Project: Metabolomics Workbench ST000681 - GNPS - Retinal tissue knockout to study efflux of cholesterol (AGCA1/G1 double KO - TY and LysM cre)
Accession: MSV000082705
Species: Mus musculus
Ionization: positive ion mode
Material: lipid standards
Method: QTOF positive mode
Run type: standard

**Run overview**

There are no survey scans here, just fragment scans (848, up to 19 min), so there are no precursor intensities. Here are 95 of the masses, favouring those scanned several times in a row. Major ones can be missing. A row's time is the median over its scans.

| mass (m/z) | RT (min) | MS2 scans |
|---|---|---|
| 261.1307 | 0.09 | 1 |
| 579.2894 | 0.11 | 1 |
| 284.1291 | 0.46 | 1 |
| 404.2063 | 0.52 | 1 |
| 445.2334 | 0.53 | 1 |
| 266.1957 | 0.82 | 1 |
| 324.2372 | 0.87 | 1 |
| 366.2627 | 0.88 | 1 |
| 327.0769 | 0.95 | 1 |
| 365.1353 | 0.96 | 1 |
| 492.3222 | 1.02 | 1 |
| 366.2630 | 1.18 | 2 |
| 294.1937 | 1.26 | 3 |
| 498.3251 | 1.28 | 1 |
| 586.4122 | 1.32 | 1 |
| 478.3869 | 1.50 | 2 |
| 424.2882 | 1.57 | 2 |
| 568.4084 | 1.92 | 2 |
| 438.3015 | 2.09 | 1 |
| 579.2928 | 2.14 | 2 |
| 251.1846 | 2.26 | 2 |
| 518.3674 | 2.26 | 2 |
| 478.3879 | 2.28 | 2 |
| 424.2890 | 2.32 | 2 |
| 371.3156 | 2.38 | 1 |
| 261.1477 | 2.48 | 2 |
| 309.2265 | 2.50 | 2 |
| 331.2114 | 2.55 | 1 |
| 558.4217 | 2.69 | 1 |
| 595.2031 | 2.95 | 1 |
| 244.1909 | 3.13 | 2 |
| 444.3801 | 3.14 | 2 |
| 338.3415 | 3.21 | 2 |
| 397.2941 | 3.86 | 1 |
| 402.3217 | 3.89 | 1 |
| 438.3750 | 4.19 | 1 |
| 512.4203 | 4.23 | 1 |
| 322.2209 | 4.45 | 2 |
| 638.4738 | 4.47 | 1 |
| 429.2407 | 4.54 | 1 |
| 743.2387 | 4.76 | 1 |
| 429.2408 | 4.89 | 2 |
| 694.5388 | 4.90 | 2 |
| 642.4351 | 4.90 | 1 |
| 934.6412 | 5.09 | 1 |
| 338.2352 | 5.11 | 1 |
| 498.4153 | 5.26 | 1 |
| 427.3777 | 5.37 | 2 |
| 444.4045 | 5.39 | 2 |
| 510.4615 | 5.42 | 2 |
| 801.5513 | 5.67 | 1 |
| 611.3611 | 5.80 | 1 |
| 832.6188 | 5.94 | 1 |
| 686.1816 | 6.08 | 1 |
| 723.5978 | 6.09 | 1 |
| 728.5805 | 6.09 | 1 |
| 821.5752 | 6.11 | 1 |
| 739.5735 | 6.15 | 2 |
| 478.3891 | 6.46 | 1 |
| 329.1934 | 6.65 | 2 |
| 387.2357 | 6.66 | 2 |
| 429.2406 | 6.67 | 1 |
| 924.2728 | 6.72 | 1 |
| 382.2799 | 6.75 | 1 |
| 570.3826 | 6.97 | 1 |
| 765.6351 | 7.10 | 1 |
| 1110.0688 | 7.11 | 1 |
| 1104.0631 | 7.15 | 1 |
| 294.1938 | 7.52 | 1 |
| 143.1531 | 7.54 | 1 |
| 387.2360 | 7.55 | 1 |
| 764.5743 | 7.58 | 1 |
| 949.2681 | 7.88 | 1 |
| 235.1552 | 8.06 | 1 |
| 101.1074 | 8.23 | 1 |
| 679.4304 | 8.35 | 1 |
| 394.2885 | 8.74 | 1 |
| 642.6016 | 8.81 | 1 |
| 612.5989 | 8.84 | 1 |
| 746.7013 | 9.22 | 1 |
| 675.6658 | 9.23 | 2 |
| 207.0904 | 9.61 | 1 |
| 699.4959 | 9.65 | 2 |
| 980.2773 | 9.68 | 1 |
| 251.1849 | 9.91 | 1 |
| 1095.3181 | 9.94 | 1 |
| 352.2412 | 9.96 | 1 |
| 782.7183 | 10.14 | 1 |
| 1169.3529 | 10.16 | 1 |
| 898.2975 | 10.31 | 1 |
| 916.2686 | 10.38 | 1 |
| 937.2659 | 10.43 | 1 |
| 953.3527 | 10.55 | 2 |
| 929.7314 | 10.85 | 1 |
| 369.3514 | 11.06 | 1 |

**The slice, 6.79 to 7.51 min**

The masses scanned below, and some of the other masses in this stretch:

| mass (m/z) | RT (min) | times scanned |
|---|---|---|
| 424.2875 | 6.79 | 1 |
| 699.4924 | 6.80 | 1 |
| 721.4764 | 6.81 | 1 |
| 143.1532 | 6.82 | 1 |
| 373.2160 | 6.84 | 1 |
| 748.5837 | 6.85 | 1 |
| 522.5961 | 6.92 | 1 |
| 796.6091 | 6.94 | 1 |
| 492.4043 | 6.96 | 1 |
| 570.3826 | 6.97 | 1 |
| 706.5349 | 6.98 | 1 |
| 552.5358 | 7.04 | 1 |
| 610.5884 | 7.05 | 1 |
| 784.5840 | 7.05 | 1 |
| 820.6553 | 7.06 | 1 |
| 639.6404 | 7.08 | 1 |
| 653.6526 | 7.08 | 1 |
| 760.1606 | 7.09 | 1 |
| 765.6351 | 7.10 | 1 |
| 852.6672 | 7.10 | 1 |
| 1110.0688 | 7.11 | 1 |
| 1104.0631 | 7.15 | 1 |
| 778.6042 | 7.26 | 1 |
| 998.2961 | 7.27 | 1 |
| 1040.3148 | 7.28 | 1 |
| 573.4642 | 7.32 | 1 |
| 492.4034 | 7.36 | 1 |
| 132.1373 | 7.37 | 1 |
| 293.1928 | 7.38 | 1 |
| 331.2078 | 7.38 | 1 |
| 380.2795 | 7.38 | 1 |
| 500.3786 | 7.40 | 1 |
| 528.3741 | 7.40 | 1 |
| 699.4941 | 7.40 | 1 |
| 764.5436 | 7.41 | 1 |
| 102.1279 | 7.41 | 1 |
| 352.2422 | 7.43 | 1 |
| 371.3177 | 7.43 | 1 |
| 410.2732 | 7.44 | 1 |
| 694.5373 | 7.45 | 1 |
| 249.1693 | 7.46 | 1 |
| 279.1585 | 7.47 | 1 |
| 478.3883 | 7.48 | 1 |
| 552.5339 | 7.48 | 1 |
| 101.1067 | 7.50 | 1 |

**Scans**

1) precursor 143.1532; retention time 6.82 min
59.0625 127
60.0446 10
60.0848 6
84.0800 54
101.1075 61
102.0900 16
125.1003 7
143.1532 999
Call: C8H19N2+; most likely C8H18N2 as [M+H]+. No structure assigned.

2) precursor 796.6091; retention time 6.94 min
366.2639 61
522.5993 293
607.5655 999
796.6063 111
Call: Best ion formula, uncertain: C42H87NO10P+.
Fragment ions:
  366.2639 = C21H36NO4+
  522.5993 = C36H76N+
  607.5655 = C39H75O4+
  796.6063 = C42H87NO10P+ (precursor)

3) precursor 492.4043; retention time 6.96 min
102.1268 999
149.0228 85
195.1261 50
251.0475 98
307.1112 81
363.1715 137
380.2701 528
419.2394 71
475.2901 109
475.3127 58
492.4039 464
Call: Best ion formula, uncertain: C30H54NO4+. This spectrum alone may not be enough to confirm it.
Fragment ions:
  149.0228 = C8H5O3+
  492.4039 = C30H54NO4+ (precursor)

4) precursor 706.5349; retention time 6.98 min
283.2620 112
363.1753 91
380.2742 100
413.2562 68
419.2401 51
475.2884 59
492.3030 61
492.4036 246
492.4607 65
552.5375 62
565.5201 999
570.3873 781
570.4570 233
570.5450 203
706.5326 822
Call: Fragments are those of a phosphatidylethanolamine. Mass fits PE 33:0, C38H76NO8P, as [M+H]+.
Fragment ions:
  283.2620 = C18H35O2+
  565.5201 = C36H69O4+ (loss of C2H8NO4P)
  570.5450 = C35H72NO4+ (loss of C3H5O4P)
  706.5326 = C38H77NO8P+ (precursor)

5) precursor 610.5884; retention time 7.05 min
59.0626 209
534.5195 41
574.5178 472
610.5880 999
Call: Reads as inorganic or metal-containing ion.

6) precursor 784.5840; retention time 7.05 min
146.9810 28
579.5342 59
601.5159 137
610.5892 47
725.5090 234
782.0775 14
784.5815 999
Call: A weak lead: PC 34:0, C42H84NO8P, [M+Na]+.
Fragment ions:
  146.9810 = C2H5NaO4P+
  610.5892 = C40H77NNaO+ (loss of C2H7O7P)
  725.5090 = C39H75NaO8P+ (loss of C3H9N)
  784.5815 = C42H84NNaO8P+ (precursor)

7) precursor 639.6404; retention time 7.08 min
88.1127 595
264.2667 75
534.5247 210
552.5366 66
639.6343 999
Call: Reads as inorganic or metal-containing ion. This scan alone may not settle the call.

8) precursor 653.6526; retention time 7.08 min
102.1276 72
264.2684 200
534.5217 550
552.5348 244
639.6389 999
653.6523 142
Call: Small ions: 102.1276 C6H16N+. Ranked ion formulas (unconfirmed): C41H85N2O3+, score 0.11.

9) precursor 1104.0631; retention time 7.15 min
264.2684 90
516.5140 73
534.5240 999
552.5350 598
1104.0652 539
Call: Best ion formula, uncertain: C70H139N2O6+. Some main peaks are unassigned, so the spectrum may be mixed.

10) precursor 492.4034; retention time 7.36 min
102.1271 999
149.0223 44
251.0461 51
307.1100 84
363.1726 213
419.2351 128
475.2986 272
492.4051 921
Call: Small ions: 102.1271 C6H16N+. Ranked ion formulas (unconfirmed): C30H54NO4+, score 0.22.

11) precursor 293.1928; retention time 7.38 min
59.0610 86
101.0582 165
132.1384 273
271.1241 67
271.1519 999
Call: Small ions: 59.0610 C2H7N2+.

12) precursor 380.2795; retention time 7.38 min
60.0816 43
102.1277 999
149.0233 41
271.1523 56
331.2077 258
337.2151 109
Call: Best ion formula, uncertain: C22H38NO4+.
Fragment ions:
  60.0816 = C3H10N+
  102.1277 = C6H16N+
  149.0233 = C8H5O3+

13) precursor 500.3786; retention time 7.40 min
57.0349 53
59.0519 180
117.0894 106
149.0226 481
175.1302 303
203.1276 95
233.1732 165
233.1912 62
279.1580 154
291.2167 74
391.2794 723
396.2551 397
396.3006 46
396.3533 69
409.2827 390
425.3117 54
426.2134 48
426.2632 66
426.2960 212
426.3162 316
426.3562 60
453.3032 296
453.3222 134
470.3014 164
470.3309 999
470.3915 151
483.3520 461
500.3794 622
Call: Best ion formula, uncertain: C24H54NO9+. This spectrum alone may not be enough to confirm it.

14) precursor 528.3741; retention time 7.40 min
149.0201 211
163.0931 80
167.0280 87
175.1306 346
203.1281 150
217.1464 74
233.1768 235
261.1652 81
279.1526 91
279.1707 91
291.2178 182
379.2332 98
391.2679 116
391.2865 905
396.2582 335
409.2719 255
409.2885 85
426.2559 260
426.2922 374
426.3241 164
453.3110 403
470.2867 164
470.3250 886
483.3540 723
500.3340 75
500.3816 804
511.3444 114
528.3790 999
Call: Losses from the precursor: NH3 to 511.3444.

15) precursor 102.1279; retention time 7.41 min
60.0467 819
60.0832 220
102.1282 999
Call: Best ion formula, uncertain: C6H16N+.

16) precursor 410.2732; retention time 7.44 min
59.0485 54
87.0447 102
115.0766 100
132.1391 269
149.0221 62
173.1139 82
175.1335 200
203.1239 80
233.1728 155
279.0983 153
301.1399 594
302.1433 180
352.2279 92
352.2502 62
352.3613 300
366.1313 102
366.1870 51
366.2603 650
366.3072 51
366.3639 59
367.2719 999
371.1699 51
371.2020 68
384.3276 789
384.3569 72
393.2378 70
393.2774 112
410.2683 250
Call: Small ions: 87.0447 C4H7O2+, 59.0485 C3H7O+.

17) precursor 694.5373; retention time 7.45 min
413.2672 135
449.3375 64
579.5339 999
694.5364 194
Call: The ion is C37H77NO8P+.

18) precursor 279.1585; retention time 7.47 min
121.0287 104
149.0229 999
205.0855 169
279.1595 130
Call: Tentatively Dibutyl phthalate, CCCCOC(=O)c1ccccc1C(=O)OCCCC or a related isomer (C16H22O4, [M+H]+). Likely class: Benzene and substituted derivatives.
Fragment ions:
  121.0287 = C7H5O2+ (loss of C9H18O2)
  149.0229 = C8H5O3+ (loss of C8H18O)
  205.0855 = C12H13O3+ (loss of C4H10O)
  279.1595 = C16H23O4+ (precursor)

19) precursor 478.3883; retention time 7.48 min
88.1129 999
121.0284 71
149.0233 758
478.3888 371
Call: Best ion formula, uncertain: C29H52NO4+. This scan alone may not settle the call.
Fragment ions:
  88.1129 = C5H14N+
  121.0284 = C7H5O2+
  149.0233 = C8H5O3+
  478.3888 = C29H52NO4+ (precursor)

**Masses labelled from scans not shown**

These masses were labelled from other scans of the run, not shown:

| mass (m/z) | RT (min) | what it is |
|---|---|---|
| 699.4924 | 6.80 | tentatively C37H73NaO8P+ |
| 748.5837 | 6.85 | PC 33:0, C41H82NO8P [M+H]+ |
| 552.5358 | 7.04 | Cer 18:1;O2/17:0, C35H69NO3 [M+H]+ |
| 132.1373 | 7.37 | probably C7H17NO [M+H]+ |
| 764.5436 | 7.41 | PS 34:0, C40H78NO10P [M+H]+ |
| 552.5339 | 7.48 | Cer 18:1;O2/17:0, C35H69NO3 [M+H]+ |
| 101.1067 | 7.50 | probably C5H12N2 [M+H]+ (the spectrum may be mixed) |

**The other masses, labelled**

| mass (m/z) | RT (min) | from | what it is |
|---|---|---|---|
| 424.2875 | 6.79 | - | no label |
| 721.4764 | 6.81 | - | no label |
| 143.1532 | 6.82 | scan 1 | probably C8H18N2 [M+H]+ |
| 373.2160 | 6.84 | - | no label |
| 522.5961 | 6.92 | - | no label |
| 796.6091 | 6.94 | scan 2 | tentatively C42H87NO10P+ |
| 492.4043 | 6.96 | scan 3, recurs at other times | tentatively C30H54NO4+ (perhaps background, or a peak's tail) |
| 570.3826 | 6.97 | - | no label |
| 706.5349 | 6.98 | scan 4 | PE 33:0, C38H76NO8P [M+H]+ |
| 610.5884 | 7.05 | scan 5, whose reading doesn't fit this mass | no label |
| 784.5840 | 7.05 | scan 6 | tentatively PC 34:0, C42H84NO8P [M+Na]+ |
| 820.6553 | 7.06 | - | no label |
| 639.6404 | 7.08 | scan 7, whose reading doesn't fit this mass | no label |
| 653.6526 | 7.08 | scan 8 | no label |
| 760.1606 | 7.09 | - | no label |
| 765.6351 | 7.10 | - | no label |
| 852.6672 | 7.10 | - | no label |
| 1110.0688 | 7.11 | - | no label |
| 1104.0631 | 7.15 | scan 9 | tentatively C70H139N2O6+ (the spectrum may be mixed) |
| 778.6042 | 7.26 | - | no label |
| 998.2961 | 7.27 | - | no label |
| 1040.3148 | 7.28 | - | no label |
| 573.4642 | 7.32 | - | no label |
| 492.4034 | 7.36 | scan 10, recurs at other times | no label (perhaps background, or a peak's tail) |
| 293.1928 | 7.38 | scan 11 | no label |
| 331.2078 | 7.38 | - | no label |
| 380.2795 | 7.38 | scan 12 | tentatively C22H38NO4+ |
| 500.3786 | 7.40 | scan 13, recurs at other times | tentatively C24H54NO9+ (perhaps background, or a peak's tail) |
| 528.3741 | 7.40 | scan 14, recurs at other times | no label (perhaps background, or a peak's tail) |
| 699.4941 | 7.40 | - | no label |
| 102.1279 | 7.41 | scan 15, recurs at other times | tentatively C6H16N+ (perhaps background, or a peak's tail) |
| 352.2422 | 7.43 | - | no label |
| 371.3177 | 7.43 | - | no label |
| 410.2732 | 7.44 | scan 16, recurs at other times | no label (perhaps background, or a peak's tail) |
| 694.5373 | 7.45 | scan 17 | probably C37H77NO8P+ |
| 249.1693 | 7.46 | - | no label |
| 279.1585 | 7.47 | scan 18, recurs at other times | tentatively Dibutyl phthalate or an isomer, C16H22O4 [M+H]+, usually a lab contaminant (perhaps background, or a peak's tail) |
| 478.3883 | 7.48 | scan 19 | tentatively C29H52NO4+ |